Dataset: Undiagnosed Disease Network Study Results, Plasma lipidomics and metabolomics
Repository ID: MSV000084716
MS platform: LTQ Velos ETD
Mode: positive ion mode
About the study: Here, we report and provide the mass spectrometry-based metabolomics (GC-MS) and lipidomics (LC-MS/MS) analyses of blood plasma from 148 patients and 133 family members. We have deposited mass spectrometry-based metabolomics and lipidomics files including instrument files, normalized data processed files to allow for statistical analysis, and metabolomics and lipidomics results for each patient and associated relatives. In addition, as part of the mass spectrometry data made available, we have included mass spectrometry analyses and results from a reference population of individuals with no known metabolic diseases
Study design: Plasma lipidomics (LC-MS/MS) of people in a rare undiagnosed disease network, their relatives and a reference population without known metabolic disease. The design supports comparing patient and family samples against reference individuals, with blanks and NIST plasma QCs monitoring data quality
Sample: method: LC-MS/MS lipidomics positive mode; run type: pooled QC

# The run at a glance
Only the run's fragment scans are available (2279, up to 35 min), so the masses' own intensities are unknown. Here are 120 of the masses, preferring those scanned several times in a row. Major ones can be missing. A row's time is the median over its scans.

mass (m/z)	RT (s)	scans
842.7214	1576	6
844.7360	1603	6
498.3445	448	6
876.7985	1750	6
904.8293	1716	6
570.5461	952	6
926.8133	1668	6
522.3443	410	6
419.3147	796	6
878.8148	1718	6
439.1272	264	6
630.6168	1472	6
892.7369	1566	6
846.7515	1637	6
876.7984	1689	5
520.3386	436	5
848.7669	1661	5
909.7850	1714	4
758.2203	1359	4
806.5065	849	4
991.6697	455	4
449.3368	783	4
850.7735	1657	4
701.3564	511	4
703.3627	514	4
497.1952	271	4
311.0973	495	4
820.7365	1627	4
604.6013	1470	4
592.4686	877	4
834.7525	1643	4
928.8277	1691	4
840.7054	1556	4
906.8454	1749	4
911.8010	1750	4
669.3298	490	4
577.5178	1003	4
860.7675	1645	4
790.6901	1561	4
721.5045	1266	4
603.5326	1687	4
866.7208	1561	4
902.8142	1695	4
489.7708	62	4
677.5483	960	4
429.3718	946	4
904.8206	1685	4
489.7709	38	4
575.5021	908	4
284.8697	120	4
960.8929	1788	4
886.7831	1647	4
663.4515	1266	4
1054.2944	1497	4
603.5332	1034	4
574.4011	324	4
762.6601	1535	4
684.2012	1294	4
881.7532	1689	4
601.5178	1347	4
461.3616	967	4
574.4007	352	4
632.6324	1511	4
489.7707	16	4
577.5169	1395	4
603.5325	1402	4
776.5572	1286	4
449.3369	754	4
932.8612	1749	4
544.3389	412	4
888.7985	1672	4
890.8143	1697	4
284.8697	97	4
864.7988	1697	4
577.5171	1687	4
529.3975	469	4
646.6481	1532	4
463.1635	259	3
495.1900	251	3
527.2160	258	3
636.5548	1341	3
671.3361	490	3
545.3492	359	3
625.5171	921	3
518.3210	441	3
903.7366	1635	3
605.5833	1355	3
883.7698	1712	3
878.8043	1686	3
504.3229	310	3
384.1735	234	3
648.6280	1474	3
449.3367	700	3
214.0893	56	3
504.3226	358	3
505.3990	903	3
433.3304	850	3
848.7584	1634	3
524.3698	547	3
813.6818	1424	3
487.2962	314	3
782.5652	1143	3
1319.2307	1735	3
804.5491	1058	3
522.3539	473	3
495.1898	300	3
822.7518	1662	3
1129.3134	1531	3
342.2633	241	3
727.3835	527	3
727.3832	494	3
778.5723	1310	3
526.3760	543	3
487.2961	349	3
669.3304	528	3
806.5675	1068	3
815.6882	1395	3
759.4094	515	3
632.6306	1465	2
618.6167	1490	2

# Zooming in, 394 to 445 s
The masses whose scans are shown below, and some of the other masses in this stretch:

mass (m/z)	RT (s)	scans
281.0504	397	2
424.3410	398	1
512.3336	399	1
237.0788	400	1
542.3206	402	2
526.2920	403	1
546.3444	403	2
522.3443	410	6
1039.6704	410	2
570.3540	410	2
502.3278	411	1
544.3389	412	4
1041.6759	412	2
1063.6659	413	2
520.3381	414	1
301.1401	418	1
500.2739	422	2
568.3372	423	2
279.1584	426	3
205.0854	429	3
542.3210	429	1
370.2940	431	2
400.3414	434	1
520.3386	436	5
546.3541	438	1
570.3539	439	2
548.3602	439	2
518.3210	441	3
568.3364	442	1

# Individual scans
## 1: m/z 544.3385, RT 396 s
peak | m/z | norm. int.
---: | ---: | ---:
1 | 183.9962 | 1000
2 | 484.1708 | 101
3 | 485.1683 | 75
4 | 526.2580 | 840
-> Ion formula probably C28H51NO7P+. A better scan would help confirm this.

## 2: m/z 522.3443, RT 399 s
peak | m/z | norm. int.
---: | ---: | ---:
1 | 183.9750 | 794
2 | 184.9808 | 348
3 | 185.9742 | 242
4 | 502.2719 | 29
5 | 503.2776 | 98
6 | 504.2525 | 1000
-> Ion formula probably C26H51NO7P+. What was isolated is the M+2 isotope of that ion.

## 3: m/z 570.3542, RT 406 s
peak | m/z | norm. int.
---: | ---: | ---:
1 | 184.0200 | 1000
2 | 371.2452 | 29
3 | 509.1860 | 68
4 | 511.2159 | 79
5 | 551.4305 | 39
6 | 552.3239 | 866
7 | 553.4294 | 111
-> The ion is C30H53NO7P+. A better scan would help confirm this. Much of the strong signal is not assigned to this ion.

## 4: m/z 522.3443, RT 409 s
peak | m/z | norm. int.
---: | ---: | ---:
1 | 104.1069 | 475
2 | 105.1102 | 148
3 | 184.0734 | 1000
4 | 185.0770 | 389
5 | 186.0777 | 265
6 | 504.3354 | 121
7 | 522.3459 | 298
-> Tentatively the lipid LPC 18:2 (C26H50NO7P, [M+H]+). What was isolated is the M+2 isotope of that ion. (p = 0.66)

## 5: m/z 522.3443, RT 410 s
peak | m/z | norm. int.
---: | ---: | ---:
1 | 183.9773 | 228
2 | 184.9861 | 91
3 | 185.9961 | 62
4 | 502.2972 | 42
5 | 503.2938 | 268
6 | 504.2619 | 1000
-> Ion formula probably C26H51NO7P+. What was isolated is the M+2 isotope of that ion.

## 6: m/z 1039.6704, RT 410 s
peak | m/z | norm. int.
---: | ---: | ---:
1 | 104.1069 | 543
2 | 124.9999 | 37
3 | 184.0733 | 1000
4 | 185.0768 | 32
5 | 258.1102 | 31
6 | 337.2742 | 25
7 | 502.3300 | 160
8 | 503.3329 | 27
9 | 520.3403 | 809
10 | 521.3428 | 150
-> Ion formula probably C52H101N2O14P2+. (p = 0.84).
Peak formulas, by exact mass: m/z 184.0733 C5H15NO4P+; m/z 104.1069 C5H14NO+

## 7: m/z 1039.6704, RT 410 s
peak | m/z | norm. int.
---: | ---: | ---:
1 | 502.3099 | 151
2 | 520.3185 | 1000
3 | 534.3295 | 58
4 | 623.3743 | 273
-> Ion formula probably C52H101N2O14P2+. A better scan would help confirm this. Much of the strong signal is not assigned to this ion.

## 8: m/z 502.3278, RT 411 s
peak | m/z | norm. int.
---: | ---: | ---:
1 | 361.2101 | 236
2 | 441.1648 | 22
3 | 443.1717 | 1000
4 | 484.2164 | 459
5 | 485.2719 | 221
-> Ion formula probably C26H49NO6P+. A better scan would help confirm this.

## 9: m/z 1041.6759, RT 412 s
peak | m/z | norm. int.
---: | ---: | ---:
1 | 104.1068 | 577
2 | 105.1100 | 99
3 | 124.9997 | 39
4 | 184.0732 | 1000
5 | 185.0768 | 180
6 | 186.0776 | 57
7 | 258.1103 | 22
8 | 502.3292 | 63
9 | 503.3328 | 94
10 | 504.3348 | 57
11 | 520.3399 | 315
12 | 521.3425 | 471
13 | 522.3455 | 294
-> Ion formula probably C52H101N2O14P2+. What was isolated is the M+2 isotope of that ion. (p = 0.82)

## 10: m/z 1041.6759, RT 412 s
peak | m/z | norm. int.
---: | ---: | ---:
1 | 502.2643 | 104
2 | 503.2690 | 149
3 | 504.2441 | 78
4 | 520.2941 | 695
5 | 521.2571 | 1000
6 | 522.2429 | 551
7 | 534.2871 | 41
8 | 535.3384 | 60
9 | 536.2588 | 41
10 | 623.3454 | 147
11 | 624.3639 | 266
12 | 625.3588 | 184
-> Ion formula probably C52H101N2O14P2+. What was isolated is the M+2 isotope of that ion.

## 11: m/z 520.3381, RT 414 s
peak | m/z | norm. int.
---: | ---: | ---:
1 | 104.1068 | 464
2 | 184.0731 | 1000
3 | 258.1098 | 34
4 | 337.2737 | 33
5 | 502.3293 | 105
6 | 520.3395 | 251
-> LPC 18:2, C26H50NO7P, [M+H]+; lysophosphatidylcholine by its class-specific fragments.
Peak formulas, by exact mass: m/z 520.3395 precursor; m/z 502.3293 C26H49NO6P+; m/z 184.0731 C5H15NO4P+; m/z 104.1068 C5H14NO+

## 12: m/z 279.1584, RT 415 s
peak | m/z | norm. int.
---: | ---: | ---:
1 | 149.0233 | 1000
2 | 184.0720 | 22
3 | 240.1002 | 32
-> [M+H]+ of C16H22O4; a weak lead is Dibutyl phthalate, CCCCOC(=O)c1ccccc1C(=O)OCCCC or something close to it. (p = 0.52). Class: Benzene and substituted derivatives.
Peak formulas, by exact mass: m/z 149.0233 C8H5O3+

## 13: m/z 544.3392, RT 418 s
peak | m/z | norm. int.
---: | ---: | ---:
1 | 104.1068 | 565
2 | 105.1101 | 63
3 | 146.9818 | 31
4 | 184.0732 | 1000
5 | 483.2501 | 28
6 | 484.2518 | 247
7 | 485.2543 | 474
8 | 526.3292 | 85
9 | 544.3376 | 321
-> Likely the lipid LPC 20:4 (C28H50NO7P, [M+H]+). (p = 0.75).
Peak formulas, by exact mass: m/z 544.3376 precursor; m/z 526.3292 C28H49NO6P+; m/z 184.0732 C5H15NO4P+; m/z 104.1068 C5H14NO+

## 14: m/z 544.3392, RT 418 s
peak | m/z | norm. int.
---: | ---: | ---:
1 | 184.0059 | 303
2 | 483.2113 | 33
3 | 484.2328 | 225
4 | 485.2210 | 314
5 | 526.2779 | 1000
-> The ion is C28H51NO7P+. A better scan would help confirm this. Much of the strong signal is not assigned to this ion.

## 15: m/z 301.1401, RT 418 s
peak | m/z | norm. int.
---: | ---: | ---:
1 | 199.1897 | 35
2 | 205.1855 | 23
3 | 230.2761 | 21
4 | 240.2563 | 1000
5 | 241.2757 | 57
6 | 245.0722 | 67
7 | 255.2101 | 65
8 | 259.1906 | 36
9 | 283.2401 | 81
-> Ion formula probably C16H22NaO4+. A better scan would help confirm this.

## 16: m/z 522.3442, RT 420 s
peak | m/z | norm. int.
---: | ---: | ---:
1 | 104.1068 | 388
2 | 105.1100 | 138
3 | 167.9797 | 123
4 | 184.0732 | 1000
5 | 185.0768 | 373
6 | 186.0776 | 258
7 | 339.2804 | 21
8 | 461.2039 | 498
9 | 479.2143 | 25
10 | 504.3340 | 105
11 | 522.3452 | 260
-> Neutral losses: H2O to 504.3340. By mass alone: 104.1068 C5H14NO+. Commonly read as 104.1068 (choline), though other structures fit.

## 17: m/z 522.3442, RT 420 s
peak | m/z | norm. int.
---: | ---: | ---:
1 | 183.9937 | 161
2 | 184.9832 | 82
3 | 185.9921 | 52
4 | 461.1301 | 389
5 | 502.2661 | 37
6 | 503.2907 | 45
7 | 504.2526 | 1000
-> Ion formula probably C26H51NO7P+. What was isolated is the M+2 isotope of that ion.

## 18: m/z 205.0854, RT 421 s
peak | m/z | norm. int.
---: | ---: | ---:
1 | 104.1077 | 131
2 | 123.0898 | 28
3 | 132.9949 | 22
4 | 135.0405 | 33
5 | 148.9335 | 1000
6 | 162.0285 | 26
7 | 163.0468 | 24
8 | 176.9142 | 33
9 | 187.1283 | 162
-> Ion formula probably C12H13O3+. A better scan would help confirm this. Much of the strong signal is not assigned to this ion.

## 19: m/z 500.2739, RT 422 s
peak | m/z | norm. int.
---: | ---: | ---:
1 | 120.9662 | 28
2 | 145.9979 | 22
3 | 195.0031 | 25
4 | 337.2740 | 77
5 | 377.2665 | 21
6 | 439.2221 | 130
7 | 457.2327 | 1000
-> Tentatively the lipid LPE 18:2 (C23H44NO7P, [M+Na]+). (p = 0.53).
Peak formulas, by exact mass: m/z 457.2327 C21H39NaO7P+; m/z 439.2221 C21H37NaO6P+; m/z 337.2740 C21H37O3+

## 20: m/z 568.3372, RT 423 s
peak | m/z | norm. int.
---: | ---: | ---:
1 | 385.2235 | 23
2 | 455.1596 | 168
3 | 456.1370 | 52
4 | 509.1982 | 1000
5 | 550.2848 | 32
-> Ion formula probably C28H52NNaO7P+. This ion alone may not settle the call. Much of the strong signal is not assigned to this ion.

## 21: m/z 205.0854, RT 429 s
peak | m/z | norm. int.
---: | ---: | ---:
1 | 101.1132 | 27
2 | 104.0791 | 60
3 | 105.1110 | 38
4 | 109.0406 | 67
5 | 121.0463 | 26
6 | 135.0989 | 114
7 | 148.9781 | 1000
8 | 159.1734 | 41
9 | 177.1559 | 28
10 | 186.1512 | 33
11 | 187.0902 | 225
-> Ion formula probably C12H13O3+. A better scan would help confirm this. Much of the strong signal is not assigned to this ion.

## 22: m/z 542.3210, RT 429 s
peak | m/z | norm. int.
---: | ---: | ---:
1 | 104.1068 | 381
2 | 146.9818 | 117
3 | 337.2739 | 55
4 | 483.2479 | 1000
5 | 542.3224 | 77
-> Likely formula C26H50NO7P ([M+Na]+, ion C26H50NNaO7P+). (p = 0.97). Class: Glycerophospholipids.
Peak formulas, by exact mass: m/z 542.3224 precursor; m/z 483.2479 C23H41NaO7P+; m/z 337.2739 C21H37O3+; m/z 146.9818 C2H5NaO4P+; m/z 104.1068 C5H14NO+

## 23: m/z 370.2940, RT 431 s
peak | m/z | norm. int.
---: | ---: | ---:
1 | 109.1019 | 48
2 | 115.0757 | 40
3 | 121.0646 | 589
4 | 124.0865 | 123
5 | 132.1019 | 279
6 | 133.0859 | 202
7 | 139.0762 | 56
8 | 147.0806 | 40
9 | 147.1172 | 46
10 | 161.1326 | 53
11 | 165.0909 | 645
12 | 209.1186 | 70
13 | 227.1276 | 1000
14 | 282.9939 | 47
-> The ion is C21H40NO4+. (p = 1.00).
Peak formulas, by exact mass: m/z 227.1276 C12H19O4+; m/z 165.0909 C10H13O2+; m/z 161.1326 C12H17+; m/z 147.1172 C11H15+; m/z 121.0646 C8H9O+; m/z 109.1019 C8H13+

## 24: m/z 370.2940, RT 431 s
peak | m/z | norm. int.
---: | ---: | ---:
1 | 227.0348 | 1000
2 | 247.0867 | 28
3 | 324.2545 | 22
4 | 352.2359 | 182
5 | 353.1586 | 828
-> Ion formula probably C21H40NO4+. Much of the strong signal is not assigned to this ion.

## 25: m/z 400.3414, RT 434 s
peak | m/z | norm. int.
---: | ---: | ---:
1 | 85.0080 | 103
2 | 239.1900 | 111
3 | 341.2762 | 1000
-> The ion is C23H46NO4+. A better scan would help confirm this. Much of the strong signal is not assigned to this ion.

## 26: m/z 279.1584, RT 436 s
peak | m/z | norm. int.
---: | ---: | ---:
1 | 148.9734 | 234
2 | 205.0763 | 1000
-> The ion is C16H23O4+. A better scan would help confirm this. Much of the strong signal is not assigned to this ion.

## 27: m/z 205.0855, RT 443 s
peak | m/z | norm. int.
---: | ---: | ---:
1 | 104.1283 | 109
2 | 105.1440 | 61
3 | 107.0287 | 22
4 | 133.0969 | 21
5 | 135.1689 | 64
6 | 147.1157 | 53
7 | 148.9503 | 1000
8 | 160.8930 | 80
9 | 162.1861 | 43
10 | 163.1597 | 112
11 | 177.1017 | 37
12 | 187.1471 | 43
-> Ion formula probably C12H13O3+. A better scan would help confirm this. Much of the strong signal is not assigned to this ion.

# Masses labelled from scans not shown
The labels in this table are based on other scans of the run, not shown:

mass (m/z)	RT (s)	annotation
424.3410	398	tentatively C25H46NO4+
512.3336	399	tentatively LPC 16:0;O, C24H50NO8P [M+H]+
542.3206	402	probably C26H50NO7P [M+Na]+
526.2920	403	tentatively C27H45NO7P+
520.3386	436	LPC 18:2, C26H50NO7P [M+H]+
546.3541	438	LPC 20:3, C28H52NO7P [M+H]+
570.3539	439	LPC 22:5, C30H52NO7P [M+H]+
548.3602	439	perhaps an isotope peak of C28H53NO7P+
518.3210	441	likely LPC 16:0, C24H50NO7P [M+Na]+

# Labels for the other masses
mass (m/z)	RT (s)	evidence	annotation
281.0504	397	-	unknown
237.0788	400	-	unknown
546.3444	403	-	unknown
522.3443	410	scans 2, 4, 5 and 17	perhaps an isotope peak of C26H51NO7P+
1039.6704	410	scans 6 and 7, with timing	probably [2M+H]+ of the molecule that gives 520.3381 (LPC 18:2)
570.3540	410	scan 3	probably C30H53NO7P+ (the spectrum may be mixed)
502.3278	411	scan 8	tentatively C26H49NO6P+
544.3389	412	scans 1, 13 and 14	likely LPC 20:4, C28H50NO7P [M+H]+
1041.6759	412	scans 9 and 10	perhaps an isotope peak of C52H101N2O14P2+
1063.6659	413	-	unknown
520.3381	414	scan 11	LPC 18:2, C26H50NO7P [M+H]+
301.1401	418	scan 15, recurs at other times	tentatively C16H22NaO4+ (perhaps background, or a peak's tail)
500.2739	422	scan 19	tentatively LPE 18:2, C23H44NO7P [M+Na]+
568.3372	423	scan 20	tentatively C28H52NNaO7P+ (the spectrum may be mixed)
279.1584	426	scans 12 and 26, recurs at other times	tentatively Dibutyl phthalate or an isomer, C16H22O4 [M+H]+, usually a lab contaminant (perhaps background, or a peak's tail)
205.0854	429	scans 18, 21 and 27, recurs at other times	tentatively C12H13O3+ (the spectrum may be mixed) (perhaps background, or a peak's tail)
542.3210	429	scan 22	probably C26H50NO7P [M+Na]+
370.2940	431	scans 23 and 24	C21H40NO4+
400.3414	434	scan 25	probably C23H46NO4+ (the spectrum may be mixed)
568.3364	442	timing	probably [M+Na]+ of the molecule that gives 546.3541 (LPC 20:3)

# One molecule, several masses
- At 414 s, 2 masses probably come from one molecule, LPC 18:2 (C26H50NO7P): 520.3381 [M+H]+ and 1039.6704 [2M+H]+.
- At 438 s, 2 masses probably come from one molecule, LPC 20:3 (C28H52NO7P): 546.3541 [M+H]+ and 568.3364 [M+Na]+.